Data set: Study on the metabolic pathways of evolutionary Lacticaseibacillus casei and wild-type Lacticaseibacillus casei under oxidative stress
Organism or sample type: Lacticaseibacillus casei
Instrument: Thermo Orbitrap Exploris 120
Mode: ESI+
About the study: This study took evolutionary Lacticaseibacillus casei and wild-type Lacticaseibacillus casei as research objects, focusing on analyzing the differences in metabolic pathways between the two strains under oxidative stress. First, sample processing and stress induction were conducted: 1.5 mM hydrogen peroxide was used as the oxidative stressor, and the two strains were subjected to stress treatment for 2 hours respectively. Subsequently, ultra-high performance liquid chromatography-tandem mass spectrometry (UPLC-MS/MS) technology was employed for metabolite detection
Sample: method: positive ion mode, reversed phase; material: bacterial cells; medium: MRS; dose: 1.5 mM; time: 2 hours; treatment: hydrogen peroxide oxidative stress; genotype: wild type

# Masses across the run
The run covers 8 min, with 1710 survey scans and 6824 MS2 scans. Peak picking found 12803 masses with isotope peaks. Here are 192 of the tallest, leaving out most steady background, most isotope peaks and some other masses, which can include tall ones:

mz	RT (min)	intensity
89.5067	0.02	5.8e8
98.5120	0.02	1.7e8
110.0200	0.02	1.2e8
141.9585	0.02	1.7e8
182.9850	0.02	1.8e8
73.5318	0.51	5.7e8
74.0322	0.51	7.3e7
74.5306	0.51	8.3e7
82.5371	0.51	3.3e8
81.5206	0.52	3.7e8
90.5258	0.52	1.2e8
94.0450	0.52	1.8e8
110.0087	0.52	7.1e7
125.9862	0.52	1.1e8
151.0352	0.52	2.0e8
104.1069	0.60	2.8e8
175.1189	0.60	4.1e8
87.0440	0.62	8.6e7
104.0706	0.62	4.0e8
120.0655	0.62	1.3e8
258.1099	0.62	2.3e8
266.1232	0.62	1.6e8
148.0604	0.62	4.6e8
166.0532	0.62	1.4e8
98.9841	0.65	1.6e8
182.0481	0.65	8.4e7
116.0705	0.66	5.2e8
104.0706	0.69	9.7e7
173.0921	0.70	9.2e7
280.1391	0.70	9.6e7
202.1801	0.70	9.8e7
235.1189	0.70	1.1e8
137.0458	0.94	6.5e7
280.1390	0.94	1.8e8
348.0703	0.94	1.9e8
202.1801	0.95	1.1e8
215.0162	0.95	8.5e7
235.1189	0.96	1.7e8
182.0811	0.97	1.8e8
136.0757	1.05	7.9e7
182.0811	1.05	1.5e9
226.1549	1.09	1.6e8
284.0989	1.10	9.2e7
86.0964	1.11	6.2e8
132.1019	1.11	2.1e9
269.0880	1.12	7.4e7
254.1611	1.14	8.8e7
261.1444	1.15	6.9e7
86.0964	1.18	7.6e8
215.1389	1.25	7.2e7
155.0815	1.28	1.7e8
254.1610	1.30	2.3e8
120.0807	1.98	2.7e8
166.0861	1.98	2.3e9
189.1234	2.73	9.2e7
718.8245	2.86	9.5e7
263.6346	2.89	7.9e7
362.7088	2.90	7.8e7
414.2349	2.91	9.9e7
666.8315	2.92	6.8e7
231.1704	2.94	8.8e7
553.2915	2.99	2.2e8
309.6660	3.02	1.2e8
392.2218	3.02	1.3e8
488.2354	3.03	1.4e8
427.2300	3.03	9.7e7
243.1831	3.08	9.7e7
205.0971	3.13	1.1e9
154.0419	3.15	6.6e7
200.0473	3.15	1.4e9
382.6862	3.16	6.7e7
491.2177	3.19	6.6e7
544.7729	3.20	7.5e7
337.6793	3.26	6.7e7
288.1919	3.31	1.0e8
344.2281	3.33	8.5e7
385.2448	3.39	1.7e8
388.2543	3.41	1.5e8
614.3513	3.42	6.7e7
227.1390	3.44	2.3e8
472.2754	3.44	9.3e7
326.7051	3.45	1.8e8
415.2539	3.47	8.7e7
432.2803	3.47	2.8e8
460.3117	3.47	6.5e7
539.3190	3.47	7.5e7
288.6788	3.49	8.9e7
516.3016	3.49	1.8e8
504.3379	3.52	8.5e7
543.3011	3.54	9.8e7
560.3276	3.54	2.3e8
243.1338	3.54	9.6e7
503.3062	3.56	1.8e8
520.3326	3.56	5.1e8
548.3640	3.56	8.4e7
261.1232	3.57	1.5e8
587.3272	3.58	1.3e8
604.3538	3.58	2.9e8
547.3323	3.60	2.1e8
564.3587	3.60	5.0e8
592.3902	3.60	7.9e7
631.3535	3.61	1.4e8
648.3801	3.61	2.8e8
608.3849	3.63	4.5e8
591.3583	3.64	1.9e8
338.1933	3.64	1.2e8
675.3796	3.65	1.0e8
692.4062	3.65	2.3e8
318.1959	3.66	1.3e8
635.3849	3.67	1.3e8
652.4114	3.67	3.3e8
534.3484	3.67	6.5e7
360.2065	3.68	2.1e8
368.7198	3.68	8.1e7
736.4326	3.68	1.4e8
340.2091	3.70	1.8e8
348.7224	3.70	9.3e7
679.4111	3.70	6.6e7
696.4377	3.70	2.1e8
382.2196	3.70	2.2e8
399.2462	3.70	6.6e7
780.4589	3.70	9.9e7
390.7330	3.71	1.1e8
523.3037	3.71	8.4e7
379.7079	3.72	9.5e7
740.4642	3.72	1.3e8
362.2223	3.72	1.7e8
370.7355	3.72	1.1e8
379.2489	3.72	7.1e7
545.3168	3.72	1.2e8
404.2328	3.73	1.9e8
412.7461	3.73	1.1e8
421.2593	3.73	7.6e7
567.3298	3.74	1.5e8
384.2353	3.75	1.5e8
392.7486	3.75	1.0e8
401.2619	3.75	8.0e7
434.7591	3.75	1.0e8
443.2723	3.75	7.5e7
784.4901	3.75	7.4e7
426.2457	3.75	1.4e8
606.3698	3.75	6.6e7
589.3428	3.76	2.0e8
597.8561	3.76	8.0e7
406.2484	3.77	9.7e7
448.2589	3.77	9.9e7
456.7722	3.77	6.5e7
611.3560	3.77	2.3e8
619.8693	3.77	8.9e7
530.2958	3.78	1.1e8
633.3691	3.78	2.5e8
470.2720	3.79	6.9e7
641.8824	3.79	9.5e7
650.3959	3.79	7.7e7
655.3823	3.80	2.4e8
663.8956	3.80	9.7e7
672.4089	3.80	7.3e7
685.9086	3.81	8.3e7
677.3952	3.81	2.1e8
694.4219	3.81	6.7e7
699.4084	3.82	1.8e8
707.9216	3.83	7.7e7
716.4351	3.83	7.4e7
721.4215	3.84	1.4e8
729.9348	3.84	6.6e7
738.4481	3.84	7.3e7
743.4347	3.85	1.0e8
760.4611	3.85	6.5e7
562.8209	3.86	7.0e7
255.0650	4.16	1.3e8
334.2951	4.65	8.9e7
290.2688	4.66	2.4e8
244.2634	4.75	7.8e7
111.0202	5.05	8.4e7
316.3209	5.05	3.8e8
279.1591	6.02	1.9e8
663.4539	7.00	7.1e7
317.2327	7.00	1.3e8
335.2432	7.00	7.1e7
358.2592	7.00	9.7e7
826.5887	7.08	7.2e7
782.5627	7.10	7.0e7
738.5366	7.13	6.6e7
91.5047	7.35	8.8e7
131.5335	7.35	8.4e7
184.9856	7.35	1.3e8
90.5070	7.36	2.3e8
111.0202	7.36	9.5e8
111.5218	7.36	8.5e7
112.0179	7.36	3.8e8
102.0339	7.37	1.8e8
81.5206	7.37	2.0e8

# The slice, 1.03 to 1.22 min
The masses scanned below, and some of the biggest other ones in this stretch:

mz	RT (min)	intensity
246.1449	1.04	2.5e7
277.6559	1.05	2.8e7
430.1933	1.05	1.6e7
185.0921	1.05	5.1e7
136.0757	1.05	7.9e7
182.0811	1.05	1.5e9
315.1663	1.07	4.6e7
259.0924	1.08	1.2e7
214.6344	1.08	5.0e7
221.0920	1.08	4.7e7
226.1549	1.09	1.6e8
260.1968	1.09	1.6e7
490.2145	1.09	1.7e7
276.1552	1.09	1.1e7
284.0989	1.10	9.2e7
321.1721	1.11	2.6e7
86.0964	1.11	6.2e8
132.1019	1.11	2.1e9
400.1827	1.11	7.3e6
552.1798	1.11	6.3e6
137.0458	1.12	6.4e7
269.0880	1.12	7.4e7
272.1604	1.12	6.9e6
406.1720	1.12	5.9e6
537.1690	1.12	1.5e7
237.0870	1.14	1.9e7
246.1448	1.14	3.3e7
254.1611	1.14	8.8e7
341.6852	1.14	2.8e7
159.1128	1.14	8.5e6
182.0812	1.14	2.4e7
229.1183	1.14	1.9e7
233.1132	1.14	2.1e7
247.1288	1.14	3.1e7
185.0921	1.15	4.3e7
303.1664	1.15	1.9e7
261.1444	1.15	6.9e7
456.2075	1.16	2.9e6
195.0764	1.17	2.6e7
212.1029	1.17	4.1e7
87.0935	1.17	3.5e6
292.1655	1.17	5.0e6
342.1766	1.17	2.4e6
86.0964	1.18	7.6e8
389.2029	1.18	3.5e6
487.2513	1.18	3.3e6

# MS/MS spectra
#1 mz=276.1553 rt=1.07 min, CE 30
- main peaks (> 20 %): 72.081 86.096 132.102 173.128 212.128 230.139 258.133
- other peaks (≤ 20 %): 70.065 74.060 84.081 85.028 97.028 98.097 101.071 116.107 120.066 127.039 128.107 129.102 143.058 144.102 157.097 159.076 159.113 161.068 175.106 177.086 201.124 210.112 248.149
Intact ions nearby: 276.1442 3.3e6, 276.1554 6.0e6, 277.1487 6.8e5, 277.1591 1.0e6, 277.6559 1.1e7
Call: Ion C11H22N3O5+, likely [M+H]+ of C11H21N3O5; structure open. Estimated probability 0.92.
Assigned peaks:
  70.065 C4H8N+
  72.081 C4H10N+
  74.060 C3H8NO+
  84.081 C5H10N+ (loss of C6H12N2O5)
  85.028 C4H5O2+ (loss of C7H17N3O3)
  86.096 C5H12N+ (loss of C6H10N2O5)
  97.028 C5H5O2+ (loss of C6H17N3O3)
  98.097 C6H12N+ (loss of C5H10N2O5)
  101.071 C4H9N2O+ (loss of C7H13NO4)
  116.107 C6H14NO+ (loss of C5H8N2O4)
  120.066 C4H10NO3+ (loss of C7H12N2O2)
  127.039 C6H7O3+ (loss of C5H15N3O2)
  128.107 C7H14NO+ (loss of C4H8N2O4)
  129.102 C6H13N2O+ (loss of C5H9NO4)
  132.102 C6H14NO2+ (loss of C5H8N2O3)
  144.102 C7H14NO2+ (loss of C4H8N2O3)
  157.097 C7H13N2O2+ (loss of C4H9NO3)
  159.076 C6H11N2O3+ (loss of C5H11NO2)
  159.113 C7H15N2O2+ (loss of C4H7NO3)
  173.128 C8H17N2O2+ (loss of C3H5NO3)
  177.086 C6H13N2O4+ (loss of C5H9NO)
  201.124 C9H17N2O3+ (loss of C2H5NO2)

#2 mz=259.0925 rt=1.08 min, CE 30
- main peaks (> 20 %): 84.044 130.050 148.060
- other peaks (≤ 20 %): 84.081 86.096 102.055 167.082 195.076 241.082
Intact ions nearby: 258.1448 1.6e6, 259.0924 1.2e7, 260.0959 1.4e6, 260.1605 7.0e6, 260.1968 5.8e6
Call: [M+H-H2O]+ of C10H16N2O7; a weak lead is Glu-glu, NC(CCC(=O)O)C(=O)NC(CCC(=O)O)C(=O)O or something close to it. Estimated probability 0.54. Likely class: Carboxylic acids and derivatives.
Assigned peaks:
  84.044 C4H6NO+ (loss of C6H9NO5)
  84.081 C5H10N+ (loss of C5H5NO6)
  86.096 C5H12N+ (loss of C5H3NO6)
  102.055 C4H8NO2+ (loss of C6H7NO4)
  130.050 C5H8NO3+ (loss of C5H7NO3)
  148.060 C5H10NO4+ (loss of C5H5NO2)
  167.082 C8H11N2O2+ (loss of C2H4O4)
  195.076 C9H11N2O3+ (loss of CH2O2 + H2O)
  241.082 C10H13N2O5+ (loss of H2O)

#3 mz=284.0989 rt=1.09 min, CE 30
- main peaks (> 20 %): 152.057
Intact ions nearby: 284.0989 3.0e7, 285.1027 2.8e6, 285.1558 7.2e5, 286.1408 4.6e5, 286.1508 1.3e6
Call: Ion C10H14N5O5+, likely [M+H]+ of C10H13N5O5; structure open. A better scan would help confirm this. Estimated probability 0.71.
Possible structures for C10H13N5O5 [M+H]+ (probability):
  Guanosine, Nc1nc2c(ncn2C2OC(CO)C(O)C2O)c(=O)[nH]1 22%
  not listed 78%
Assigned peaks:
  152.057 C5H6N5O+ (loss of C5H8O4)

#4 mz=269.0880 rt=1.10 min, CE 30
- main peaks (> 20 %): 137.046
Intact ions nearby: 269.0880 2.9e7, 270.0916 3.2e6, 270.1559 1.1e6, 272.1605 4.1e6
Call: The ion is C10H13N4O5+. A better scan would help confirm this. Estimated probability 0.98.
Possible structures for C10H12N4O5 [M+H]+ (probability):
  Inosine, O=c1nc[nH]c2c1ncn2C1OC(CO)C(O)C1O 14%
  Allopurinol riboside, OCC1OC(n2ncc3c(O)ncnc32)C(O)C1O 7%
  not listed 79%
Assigned peaks:
  137.046 C5H5N4O+ (loss of C5H8O4)

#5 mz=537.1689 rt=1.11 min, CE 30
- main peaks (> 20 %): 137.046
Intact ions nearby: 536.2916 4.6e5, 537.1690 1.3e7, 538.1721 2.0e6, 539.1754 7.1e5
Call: Ion formula probably C20H25N8O10+. A better scan would help confirm this. Estimated probability 0.78.
Assigned peaks:
  137.046 C5H5N4O+

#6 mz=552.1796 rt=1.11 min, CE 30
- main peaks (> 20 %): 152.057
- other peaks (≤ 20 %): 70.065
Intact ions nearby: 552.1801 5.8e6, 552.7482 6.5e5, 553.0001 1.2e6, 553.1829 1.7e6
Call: By mass alone: 70.065 C4H8N+.

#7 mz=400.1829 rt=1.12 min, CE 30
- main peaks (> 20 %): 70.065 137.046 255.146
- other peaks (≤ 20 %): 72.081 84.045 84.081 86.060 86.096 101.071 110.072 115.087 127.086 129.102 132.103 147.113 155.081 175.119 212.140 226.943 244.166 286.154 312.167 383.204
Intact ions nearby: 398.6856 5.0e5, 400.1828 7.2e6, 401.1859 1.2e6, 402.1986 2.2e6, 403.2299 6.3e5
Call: Formula candidates: C16H26N5O7+ 0.54. The first would be C16H25N5O7 as [M+H]+. If C16H26N5O7+: fragments: 312.167 C13H22N5O4+, 255.146 C11H19N4O3+, 244.166 C11H22N3O3+, 212.140 C10H18N3O2+, 175.119 C6H15N4O2+, 155.081 C7H11N2O2+, 147.113 C6H15N2O2+, 137.046 C5H5N4O+, 132.103 C6H14NO2+, 129.102 C6H13N2O+, 127.086 C6H11N2O+, 115.087 C5H11N2O+, 110.072 C5H8N3+, 101.071 C4H9N2O+, 86.096 C5H12N+, 86.060 C4H8NO+, 84.081 C5H10N+, 84.045 C4H6NO+, 72.081 C4H10N+, 70.065 C4H8N+.

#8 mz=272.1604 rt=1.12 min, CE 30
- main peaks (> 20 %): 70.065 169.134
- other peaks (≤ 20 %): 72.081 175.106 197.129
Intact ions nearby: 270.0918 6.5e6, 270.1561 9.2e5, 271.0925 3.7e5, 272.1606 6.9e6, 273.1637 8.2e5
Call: [M+H]+ of C12H21N3O4; probably Pro-Val-Gly, CC(C)C(NC(=O)C1CCCN1)C(=O)NCC(=O)O or a near isomer. Estimated probability 0.80.
Assigned peaks:
  70.065 C4H8N+
  72.081 C4H10N+
  169.134 C9H17N2O+ (loss of C3H5NO3)
  197.129 C10H17N2O2+ (loss of C2H5NO2)

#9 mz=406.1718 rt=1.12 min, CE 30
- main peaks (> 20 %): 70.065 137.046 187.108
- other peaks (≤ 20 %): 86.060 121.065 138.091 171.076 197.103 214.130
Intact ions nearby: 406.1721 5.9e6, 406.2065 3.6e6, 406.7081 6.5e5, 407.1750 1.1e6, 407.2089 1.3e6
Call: Formula candidates: C18H24N5O6+ 0.50. By mass alone: 171.076 C7H11N2O3+, 137.046 C5H5N4O+, 121.065 C8H9O+, 86.060 C4H8NO+, 70.065 C4H8N+. Commonly read as 70.065 (proline immonium), though other structures fit.

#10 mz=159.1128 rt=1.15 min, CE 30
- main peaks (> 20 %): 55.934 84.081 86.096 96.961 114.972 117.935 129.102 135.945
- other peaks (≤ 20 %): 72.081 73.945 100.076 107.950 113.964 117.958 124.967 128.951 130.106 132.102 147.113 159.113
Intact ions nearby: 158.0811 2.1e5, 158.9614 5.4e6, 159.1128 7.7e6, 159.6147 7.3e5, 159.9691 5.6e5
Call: Ion formula probably C7H15N2O2+. Some main peaks are unassigned, so the spectrum may be mixed.

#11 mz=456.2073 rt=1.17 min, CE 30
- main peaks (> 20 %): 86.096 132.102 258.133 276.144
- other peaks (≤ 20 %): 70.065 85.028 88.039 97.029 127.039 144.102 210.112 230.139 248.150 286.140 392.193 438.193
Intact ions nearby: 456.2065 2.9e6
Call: Ion C18H34NO12+, likely [M+H]+ of C18H33NO12; structure open. Estimated probability 0.96.
Possible structures for C18H33NO12 [M+H]+ (probability):
  CC(C)CC(NCC1(O)OCC(O)C(OC2OC(CO)C(O)C(O)C2O)C1O)C(=O)O 23%
  CC(C)CC(NCC1(O)OC(CO)C(OC2OC(CO)C(O)C(O)C2O)C1O)C(=O)O 13%
  not listed 64%
Assigned peaks:
  70.065 C4H8N+
  85.028 C4H5O2+
  86.096 C5H12N+
  88.039 C3H6NO2+
  97.029 C5H5O2+
  127.039 C6H7O3+
  132.102 C6H14NO2+
  144.102 C7H14NO2+
  210.112 C11H16NO3+
  230.139 C11H20NO4+
  248.150 C11H22NO5+
  258.133 C12H20NO5+ (loss of C6H14O7)
  276.144 C12H22NO6+ (loss of C6H12O6)

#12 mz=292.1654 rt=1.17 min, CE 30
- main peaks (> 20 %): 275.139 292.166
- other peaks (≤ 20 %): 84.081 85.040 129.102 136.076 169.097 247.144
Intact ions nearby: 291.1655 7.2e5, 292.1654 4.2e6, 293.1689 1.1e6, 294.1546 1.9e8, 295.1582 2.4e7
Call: The ion is C15H22N3O3+. Estimated probability 0.99.
Assigned peaks:
  84.081 C5H10N+
  85.040 C3H5N2O+
  129.102 C6H13N2O+ (loss of C9H9NO2)
  136.076 C8H10NO+ (loss of C7H12N2O2)
  169.097 C8H13N2O2+ (loss of C7H9NO)
  247.144 C14H19N2O2+ (loss of CH3NO)
  275.139 C15H19N2O3+ (loss of NH3)
  292.166 precursor

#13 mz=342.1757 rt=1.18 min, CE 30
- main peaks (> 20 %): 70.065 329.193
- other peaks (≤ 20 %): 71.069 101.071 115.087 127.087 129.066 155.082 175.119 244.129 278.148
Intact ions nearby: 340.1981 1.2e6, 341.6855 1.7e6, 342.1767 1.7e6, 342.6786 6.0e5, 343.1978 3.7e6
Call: By mass alone: 155.082 C7H11N2O2+, 129.066 C5H9N2O2+, 127.087 C6H11N2O+, 115.087 C5H11N2O+, 101.071 C4H9N2O+, 70.065 C4H8N+. Commonly read as 70.065 (proline immonium), though other structures fit. The spectrum may be mixed.

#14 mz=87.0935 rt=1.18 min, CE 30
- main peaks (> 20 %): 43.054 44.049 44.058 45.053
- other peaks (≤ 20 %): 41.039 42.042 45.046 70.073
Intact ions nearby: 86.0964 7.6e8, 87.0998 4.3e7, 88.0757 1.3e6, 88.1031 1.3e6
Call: The ion at 44.049 would be the monomer if this is a proton-bound dimer. By mass alone: 44.049 C2H6N+, 43.054 C3H7+, 41.039 C3H5+. The spectrum may be mixed.

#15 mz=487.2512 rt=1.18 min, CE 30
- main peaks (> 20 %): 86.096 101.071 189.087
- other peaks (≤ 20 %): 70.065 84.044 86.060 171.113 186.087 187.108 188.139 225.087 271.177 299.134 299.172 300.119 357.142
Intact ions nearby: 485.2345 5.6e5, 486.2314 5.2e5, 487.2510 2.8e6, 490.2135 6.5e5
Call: Ion C20H35N6O8+, likely [M+H]+ of C20H34N6O8; structure open. Estimated probability 0.99.
Assigned peaks:
  70.065 C4H8N+
  84.044 C4H6NO+
  86.060 C4H8NO+
  86.096 C5H12N+
  101.071 C4H9N2O+
  171.113 C8H15N2O2+
  186.087 C7H12N3O3+
  187.108 C8H15N2O3+
  188.139 C8H18N3O2+
  189.087 C7H13N2O4+
  225.087 C10H13N2O4+
  271.177 C12H23N4O3+
  299.134 C12H19N4O5+ (loss of C8H16N2O3)
  299.172 C13H23N4O4+ (loss of C7H12N2O4)
  300.119 C12H18N3O6+ (loss of C8H17N3O2)

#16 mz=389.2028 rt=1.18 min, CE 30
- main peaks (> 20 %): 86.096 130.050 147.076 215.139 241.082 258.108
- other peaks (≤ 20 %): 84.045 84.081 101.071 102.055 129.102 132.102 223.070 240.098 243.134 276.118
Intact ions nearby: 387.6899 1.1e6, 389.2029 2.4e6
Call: Ion C16H29N4O7+, likely [M+H]+ of C16H28N4O7; structure open. Estimated probability 0.99.
Possible structures for C16H28N4O7 [M+H]+ (probability):
  Leu-Glu-Gln, CC(C)CC(N)C(=O)NC(CCC(=O)O)C(=O)NC(CCC(N)=O)C(=O)O 9%
  Ile-Glu-Gln, CCC(C)C(N)C(=O)NC(CCC(=O)O)C(=O)NC(CCC(N)=O)C(=O)O 6%
  not listed 85%
Assigned peaks:
  84.045 C4H6NO+
  84.081 C5H10N+
  86.096 C5H12N+
  101.071 C4H9N2O+
  102.055 C4H8NO2+
  129.102 C6H13N2O+
  130.050 C5H8NO3+
  132.102 C6H14NO2+
  147.076 C5H11N2O3+
  215.139 C10H19N2O3+ (loss of C6H10N2O4)
  240.098 C10H14N3O4+ (loss of C6H15NO3)
  241.082 C10H13N2O5+ (loss of C6H16N2O2)
  243.134 C11H19N2O4+ (loss of C5H10N2O3)
  258.108 C10H16N3O5+ (loss of C6H13NO2)

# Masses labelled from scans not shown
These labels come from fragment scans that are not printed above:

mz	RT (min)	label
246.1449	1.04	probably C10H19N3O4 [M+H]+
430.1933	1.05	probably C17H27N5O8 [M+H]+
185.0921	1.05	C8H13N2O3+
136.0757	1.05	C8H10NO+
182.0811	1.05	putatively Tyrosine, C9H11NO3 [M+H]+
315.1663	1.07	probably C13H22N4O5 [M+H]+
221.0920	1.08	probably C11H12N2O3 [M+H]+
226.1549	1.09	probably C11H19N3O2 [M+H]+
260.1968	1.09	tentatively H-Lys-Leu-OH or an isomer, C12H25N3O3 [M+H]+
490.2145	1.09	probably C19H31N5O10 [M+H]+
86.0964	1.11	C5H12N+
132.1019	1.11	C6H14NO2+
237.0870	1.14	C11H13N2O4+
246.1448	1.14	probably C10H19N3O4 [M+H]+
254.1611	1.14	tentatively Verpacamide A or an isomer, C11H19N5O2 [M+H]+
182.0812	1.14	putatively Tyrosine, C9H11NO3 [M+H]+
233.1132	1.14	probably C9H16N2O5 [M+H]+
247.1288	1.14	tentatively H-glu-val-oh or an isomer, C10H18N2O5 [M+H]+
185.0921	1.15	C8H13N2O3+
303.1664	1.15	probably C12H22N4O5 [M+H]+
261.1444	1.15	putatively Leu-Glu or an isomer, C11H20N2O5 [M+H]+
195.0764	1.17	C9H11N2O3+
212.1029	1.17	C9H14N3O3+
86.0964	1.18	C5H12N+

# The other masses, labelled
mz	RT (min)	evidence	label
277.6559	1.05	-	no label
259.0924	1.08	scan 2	tentatively Glu-glu or an isomer, C10H16N2O7 [M+H-H2O]+
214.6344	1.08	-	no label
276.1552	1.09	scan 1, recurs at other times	probably C11H21N3O5 [M+H]+ (perhaps background, or a peak's tail)
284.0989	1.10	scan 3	probably C10H13N5O5 [M+H]+
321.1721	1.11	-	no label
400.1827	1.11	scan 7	no label
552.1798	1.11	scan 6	no label
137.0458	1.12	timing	probably an in-source fragment of the molecule that gives 269.0880 (C10H13N4O5+)
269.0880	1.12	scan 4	probably C10H13N4O5+
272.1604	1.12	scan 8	likely Pro-Val-Gly or an isomer, C12H21N3O4 [M+H]+
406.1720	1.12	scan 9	no label
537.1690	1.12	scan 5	tentatively C20H25N8O10+
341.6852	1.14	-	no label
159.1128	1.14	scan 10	tentatively C7H15N2O2+ (the spectrum may be mixed)
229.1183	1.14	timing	probably [M+H-H2O]+ of the molecule that gives 247.1288 (tentatively H-glu-val-oh or an isomer)
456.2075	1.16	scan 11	probably C18H33NO12 [M+H]+
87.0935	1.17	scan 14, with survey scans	probably an isotope peak of 86.0964
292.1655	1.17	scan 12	C15H22N3O3+
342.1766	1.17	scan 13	no label
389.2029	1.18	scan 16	probably C16H28N4O7 [M+H]+
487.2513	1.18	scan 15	probably C20H34N6O8 [M+H]+

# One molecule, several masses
- At 1.14 min, 2 masses probably come from one molecule, tentatively H-glu-val-oh or an isomer (C10H18N2O5): 247.1288 [M+H]+ and 229.1183 [M+H-H2O]+.